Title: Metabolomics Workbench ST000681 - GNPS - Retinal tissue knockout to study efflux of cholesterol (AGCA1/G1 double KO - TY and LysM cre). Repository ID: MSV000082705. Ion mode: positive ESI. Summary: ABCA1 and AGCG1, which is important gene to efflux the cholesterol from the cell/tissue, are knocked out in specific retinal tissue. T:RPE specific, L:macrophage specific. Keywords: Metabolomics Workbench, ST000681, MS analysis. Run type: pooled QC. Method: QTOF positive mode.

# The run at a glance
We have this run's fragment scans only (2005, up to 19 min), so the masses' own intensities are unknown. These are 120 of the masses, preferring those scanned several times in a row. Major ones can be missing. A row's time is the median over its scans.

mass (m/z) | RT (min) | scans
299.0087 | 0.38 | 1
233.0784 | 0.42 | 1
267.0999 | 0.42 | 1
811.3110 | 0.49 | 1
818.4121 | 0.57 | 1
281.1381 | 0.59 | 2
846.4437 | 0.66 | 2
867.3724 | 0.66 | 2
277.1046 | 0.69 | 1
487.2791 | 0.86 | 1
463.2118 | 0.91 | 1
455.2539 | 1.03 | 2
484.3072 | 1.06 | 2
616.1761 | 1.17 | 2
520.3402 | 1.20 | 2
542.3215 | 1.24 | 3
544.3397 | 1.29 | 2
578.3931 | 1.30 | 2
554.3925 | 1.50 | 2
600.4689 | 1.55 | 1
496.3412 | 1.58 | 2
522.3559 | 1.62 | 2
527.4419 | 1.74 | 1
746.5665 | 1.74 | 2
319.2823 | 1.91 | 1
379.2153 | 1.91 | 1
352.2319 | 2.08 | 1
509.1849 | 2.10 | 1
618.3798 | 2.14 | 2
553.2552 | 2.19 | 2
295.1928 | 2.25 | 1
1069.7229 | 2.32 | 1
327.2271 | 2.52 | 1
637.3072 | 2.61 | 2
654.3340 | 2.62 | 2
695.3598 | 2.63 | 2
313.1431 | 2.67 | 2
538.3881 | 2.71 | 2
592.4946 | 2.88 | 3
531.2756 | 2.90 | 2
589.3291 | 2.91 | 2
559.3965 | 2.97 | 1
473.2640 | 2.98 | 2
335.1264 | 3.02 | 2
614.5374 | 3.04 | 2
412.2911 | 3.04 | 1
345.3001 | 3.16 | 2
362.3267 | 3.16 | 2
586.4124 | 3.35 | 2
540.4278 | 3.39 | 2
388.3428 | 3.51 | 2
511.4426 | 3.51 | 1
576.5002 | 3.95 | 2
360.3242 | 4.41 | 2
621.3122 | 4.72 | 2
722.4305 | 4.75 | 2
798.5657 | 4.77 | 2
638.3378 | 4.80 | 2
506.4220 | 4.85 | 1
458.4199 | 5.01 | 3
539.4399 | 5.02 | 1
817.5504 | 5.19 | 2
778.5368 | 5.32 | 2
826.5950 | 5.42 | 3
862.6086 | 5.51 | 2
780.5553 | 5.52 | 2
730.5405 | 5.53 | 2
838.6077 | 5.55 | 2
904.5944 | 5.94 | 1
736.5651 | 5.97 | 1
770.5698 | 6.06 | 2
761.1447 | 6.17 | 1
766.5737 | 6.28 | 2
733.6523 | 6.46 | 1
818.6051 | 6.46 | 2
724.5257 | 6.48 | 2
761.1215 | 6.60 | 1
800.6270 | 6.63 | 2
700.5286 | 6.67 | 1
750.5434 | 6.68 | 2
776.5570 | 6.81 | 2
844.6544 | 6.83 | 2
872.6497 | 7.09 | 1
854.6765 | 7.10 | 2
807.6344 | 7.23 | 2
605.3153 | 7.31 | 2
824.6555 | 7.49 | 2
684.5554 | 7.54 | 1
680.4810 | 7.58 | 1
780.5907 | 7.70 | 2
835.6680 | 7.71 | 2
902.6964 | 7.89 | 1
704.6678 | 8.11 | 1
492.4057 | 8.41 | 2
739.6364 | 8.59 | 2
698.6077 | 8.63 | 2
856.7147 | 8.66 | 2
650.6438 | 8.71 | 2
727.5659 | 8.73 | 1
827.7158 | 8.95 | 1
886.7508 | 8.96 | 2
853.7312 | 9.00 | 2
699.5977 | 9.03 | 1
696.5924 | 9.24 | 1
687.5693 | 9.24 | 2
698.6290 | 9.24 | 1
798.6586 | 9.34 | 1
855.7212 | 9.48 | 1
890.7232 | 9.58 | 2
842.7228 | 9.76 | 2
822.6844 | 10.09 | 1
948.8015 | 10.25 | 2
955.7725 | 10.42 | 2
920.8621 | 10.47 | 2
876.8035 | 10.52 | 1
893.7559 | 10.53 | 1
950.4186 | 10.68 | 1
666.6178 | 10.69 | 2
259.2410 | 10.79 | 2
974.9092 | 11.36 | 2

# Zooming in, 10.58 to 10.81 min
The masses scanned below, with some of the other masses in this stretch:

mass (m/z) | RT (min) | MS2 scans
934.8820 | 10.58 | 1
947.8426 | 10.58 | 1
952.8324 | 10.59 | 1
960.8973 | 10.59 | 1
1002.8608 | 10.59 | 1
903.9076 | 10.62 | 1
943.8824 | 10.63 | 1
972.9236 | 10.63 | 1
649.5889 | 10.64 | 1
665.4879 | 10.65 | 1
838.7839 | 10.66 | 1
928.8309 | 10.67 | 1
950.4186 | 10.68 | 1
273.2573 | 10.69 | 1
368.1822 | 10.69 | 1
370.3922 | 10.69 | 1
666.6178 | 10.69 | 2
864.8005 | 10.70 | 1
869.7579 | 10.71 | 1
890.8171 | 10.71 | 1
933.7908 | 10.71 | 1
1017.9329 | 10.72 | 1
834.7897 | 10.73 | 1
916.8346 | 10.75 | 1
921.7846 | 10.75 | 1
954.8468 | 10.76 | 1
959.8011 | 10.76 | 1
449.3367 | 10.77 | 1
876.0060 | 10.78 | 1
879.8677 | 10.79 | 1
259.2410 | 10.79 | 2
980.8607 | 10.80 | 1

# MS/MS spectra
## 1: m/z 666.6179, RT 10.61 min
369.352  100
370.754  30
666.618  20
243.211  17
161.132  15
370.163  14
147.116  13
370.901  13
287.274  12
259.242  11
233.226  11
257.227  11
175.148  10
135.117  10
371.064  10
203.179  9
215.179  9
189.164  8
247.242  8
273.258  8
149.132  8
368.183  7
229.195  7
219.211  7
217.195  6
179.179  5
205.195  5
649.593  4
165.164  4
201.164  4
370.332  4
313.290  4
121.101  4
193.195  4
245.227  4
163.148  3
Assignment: Level 3: CE 18:2 | C45H76O2 | [M+NH4]+. The chain is known only by its carbons and double bonds.
Assigned peaks:
- m/z 135.117 C10H15+
- m/z 147.116 C11H15+
- m/z 149.132 C11H17+
- m/z 161.132 C12H17+
- m/z 165.164 C12H21+
- m/z 175.148 C13H19+
- m/z 179.179 C13H23+
- m/z 189.164 C14H21+
- m/z 201.164 C15H21+
- m/z 203.179 C15H23+
- m/z 205.195 C15H25+
- m/z 215.179 C16H23+
- m/z 217.195 C16H25+
- m/z 219.211 C16H27+
- m/z 229.195 C17H25+
- m/z 233.226 C17H29+
- m/z 243.211 C18H27+
- m/z 247.242 C18H31+
- m/z 257.227 C19H29+
- m/z 259.242 C19H31+
- m/z 273.258 C20H33+
- m/z 287.274 C21H35+
- m/z 369.352 C27H45+
- m/z 649.593 C45H77O2+ (NH3 lost)
- m/z 666.618 precursor

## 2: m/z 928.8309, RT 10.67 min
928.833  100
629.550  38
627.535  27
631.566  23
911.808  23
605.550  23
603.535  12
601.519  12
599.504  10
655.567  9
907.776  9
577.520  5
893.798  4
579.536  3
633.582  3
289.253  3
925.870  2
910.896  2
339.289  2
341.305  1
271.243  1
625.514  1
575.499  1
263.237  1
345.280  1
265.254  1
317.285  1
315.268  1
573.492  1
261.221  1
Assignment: Level 3: TG 56:4 | C59H106O6 | [M+NH4]+. Sum composition; the individual chains are not resolved.
Assigned peaks:
- m/z 289.253 C20H33O+
- m/z 339.289 C21H39O3+
- m/z 577.520 C37H69O4+
- m/z 579.536 C37H71O4+
- m/z 599.504 C39H67O4+
- m/z 601.519 C39H69O4+
- m/z 603.535 C39H71O4+
- m/z 605.550 C39H73O4+
- m/z 627.535 C41H71O4+
- m/z 629.550 C41H73O4+
- m/z 631.566 C41H75O4+
- m/z 633.582 C41H77O4+
- m/z 655.567 C43H75O4+
- m/z 893.798 C59H105O5+ (H2O + NH3 lost)
- m/z 911.808 C59H107O6+ (NH3 lost)
- m/z 928.833 precursor

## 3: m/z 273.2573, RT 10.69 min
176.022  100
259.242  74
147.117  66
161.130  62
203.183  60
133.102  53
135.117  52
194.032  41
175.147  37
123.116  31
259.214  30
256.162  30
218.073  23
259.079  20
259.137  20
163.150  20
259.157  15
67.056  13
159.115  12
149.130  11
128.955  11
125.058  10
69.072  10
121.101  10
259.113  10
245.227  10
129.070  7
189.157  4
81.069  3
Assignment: Ion formula probably C20H33+.

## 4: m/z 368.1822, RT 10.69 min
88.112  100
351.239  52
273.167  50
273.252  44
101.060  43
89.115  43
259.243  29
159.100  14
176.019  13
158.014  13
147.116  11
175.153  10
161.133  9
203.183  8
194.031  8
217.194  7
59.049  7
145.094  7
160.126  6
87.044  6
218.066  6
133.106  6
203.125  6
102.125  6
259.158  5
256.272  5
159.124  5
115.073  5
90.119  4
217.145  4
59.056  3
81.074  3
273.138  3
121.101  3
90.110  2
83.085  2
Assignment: Small ions: 161.133 C12H17+, 88.112 C5H14N+, 87.044 C4H7O2+, 59.049 C3H7O+.

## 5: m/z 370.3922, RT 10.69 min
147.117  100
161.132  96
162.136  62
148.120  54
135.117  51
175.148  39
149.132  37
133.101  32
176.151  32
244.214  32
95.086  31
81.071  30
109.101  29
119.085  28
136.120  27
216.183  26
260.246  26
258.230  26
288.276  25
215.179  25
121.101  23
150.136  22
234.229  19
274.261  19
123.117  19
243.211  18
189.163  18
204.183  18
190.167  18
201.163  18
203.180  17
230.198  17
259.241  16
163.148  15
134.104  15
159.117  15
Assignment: Small ions: 163.148 C12H19+, 161.132 C12H17+, 159.117 C12H15+, 149.132 C11H17+, 147.117 C11H15+, 135.117 C10H15+, 133.101 C10H13+, 123.117 C9H15+, 121.101 C9H13+, 119.085 C9H11+, 109.101 C8H13+, 95.086 C7H11+, 81.071 C6H9+.

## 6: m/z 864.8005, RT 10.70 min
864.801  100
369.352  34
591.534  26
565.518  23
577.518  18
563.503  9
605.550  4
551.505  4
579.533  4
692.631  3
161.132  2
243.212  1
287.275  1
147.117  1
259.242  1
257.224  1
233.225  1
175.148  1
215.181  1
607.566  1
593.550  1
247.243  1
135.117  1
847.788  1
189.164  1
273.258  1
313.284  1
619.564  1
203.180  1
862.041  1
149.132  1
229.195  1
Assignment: triacylglycerol; TG 51:1; C54H102O6; [M+NH4]+.
Assigned peaks:
- m/z 161.132 C12H17+
- m/z 369.352 C27H45+
- m/z 551.505 C35H67O4+
- m/z 563.503 C36H67O4+
- m/z 565.518 C36H69O4+
- m/z 577.518 C37H69O4+
- m/z 579.533 C37H71O4+
- m/z 591.534 C38H71O4+
- m/z 605.550 C39H73O4+
- m/z 864.801 precursor

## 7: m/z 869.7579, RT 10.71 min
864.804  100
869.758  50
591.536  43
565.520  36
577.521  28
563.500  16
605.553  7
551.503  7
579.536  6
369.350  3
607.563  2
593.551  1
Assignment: Elutes with scan 6, and together they fit one molecule, C54H102O6, as [M+NH4]+ there and [M+Na]+ here. The ion is then C54H102NaO6+.
Assigned peaks:
- m/z 565.520 C36H69O4+
- m/z 577.521 C37H69O4+
- m/z 579.536 C37H71O4+
- m/z 591.536 C38H71O4+
- m/z 605.553 C39H73O4+
- m/z 869.758 precursor

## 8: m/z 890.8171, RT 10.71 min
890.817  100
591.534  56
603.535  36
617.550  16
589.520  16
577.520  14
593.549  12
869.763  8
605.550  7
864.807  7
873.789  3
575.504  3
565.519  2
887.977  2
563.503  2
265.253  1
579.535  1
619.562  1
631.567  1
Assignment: Lipid: TG 53:2 (C56H104O6, [M+NH4]+). Only the total of carbons and double bonds is known.
Assigned peaks:
- m/z 565.519 C36H69O4+
- m/z 575.504 C37H67O4+
- m/z 577.520 C37H69O4+
- m/z 589.520 C38H69O4+
- m/z 591.534 C38H71O4+
- m/z 593.549 C38H73O4+
- m/z 603.535 C39H71O4+
- m/z 605.550 C39H73O4+
- m/z 617.550 C40H73O4+
- m/z 873.789 C56H105O6+ (NH3 lost)
- m/z 890.817 precursor

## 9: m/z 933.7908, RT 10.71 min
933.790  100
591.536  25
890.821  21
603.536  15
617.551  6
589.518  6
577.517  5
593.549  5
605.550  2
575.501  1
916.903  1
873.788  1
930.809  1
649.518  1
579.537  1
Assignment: Appears at about the same time as scan 2, and the two masses fit one molecule, C59H106O6, as [M+NH4]+ there and [M+Na]+ here. That would make the ion C59H106NaO6+.
Assigned peaks:
- m/z 591.536 C38H71O4+
- m/z 603.536 C39H71O4+
- m/z 933.790 precursor

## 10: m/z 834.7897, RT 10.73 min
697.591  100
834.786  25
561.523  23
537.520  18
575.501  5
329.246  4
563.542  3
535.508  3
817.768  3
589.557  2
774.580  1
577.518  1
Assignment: Ion formula C53H104NO5+; adduct and structure open. Some main peaks are unassigned, so the spectrum may be mixed.

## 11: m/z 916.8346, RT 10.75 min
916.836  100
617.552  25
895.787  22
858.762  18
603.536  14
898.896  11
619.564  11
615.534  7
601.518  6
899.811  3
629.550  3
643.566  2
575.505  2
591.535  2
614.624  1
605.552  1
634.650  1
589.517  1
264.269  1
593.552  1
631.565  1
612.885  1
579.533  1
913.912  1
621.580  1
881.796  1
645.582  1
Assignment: [M+NH4]+ of TG 55:3, C58H106O6 (rule-based lipid annotation). Sum composition; the individual chains are not resolved.
Assigned peaks:
- m/z 264.269 C18H34N+
- m/z 575.505 C37H67O4+
- m/z 589.517 C38H69O4+
- m/z 591.535 C38H71O4+
- m/z 601.518 C39H69O4+
- m/z 603.536 C39H71O4+
- m/z 605.552 C39H73O4+
- m/z 614.624 C42H80NO+
- m/z 615.534 C40H71O4+
- m/z 617.552 C40H73O4+
- m/z 619.564 C40H75O4+
- m/z 629.550 C41H73O4+
- m/z 634.650 C42H84NO2+
- m/z 643.566 C42H75O4+
- m/z 858.762 C55H102O6+•
- m/z 899.811 C58H107O6+ (NH3 lost)
- m/z 916.836 precursor

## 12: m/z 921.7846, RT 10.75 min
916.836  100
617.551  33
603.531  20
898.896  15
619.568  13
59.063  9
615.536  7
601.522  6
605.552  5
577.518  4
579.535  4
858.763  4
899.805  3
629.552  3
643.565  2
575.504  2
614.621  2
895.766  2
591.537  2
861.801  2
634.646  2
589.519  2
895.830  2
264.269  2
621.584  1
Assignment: Comes out with scan 11, and the two masses fit one molecule, C58H106O6, as [M+NH4]+ there and [M+Na]+ here. That would make the ion C58H106NaO6+.

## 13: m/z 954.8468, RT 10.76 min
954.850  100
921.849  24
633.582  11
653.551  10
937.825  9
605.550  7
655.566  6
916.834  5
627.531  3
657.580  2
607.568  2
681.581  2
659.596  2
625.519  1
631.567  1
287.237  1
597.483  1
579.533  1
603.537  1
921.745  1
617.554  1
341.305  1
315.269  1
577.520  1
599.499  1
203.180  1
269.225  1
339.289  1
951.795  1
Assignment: Ion formula C61H112NO6+; adduct and structure open. (p = 1.00). Likely class: Glycerolipids.
Assigned peaks:
- m/z 287.237 C20H31O+
- m/z 579.533 C37H71O4+
- m/z 597.483 C39H65O4+
- m/z 603.537 C39H71O4+
- m/z 605.550 C39H73O4+
- m/z 607.568 C39H75O4+
- m/z 625.519 C41H69O4+
- m/z 627.531 C41H71O4+
- m/z 631.567 C41H75O4+
- m/z 633.582 C41H77O4+
- m/z 653.551 C43H73O4+
- m/z 655.566 C43H75O4+
- m/z 657.580 C43H77O4+
- m/z 659.596 C43H79O4+
- m/z 681.581 C45H77O4+
- m/z 916.834 C58H110NO6+ (C3H2 lost)
- m/z 937.825 C61H109O6+ (NH3 lost)
- m/z 954.850 precursor

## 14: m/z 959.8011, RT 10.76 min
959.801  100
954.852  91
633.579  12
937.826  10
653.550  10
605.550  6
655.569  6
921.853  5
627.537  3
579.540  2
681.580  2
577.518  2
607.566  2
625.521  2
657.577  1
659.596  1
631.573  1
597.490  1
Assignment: Ion formula probably C61H108NaO6+.

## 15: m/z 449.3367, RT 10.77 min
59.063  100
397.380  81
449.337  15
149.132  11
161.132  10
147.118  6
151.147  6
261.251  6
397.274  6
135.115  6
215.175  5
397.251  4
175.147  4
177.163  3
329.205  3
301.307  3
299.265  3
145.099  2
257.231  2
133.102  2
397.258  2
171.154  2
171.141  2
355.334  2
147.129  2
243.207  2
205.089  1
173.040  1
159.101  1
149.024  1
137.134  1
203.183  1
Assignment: Small ions: 161.132 C12H17+, 151.147 C11H19+, 149.132 C11H17+, 147.118 C11H15+.

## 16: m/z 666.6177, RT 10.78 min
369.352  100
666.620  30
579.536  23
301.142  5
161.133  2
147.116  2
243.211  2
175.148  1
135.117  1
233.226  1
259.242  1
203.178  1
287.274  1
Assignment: Ion formula C45H80NO2+; adduct and structure open. (p = 1.00). Likely class: Steroids and steroid derivatives.
Assigned peaks:
- m/z 369.352 C27H45+
- m/z 579.536 C40H69NO+•
- m/z 666.620 precursor

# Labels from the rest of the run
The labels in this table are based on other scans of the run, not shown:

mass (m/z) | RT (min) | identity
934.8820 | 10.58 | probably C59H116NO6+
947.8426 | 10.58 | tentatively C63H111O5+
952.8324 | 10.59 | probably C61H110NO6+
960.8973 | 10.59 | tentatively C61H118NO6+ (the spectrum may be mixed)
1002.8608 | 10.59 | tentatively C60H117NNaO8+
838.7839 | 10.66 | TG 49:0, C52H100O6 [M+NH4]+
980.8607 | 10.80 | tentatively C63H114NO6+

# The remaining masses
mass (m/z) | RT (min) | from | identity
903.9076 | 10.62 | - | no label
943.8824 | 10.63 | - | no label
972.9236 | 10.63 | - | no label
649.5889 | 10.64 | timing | probably [M+H]+ of the molecule that gives 666.6178 (CE 18:2)
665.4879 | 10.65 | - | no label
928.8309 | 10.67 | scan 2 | TG 56:4, C59H106O6 [M+NH4]+
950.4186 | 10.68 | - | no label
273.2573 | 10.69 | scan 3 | tentatively C20H33+
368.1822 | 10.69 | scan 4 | no label
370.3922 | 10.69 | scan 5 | no label
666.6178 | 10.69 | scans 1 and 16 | CE 18:2, C45H76O2 [M+NH4]+
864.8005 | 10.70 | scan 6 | TG 51:1, C54H102O6 [M+NH4]+
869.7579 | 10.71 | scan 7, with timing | probably [M+Na]+ of the molecule that gives 864.8005 (TG 51:1)
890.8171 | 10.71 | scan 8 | TG 53:2, C56H104O6 [M+NH4]+
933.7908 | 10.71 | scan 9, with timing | probably [M+Na]+ of the molecule that gives 928.8309 (TG 56:4)
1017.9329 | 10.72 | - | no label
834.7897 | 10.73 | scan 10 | probably C53H104NO5+ (the spectrum may be mixed)
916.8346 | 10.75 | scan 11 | TG 55:3, C58H106O6 [M+NH4]+
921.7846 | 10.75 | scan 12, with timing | probably [M+Na]+ of the molecule that gives 916.8346 (TG 55:3)
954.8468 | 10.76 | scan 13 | C61H112NO6+
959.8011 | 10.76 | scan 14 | tentatively C61H108NaO6+
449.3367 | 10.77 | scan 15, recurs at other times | no label (perhaps background, or a peak's tail)
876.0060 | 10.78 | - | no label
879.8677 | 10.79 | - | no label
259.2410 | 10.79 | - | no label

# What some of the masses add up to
- At 10.67 min, 2 masses probably come from one molecule, TG 56:4 (C59H106O6): 928.8309 [M+NH4]+ and 933.7908 [M+Na]+.
- At 10.69 min, 2 masses probably come from one molecule, CE 18:2 (C45H76O2): 666.6178 [M+NH4]+ and 649.5889 [M+H]+.
- At 10.70 min, 2 masses probably come from one molecule, TG 51:1 (C54H102O6): 864.8005 [M+NH4]+ and 869.7579 [M+Na]+.
- At 10.75 min, 2 masses probably come from one molecule, TG 55:3 (C58H106O6): 916.8346 [M+NH4]+ and 921.7846 [M+Na]+.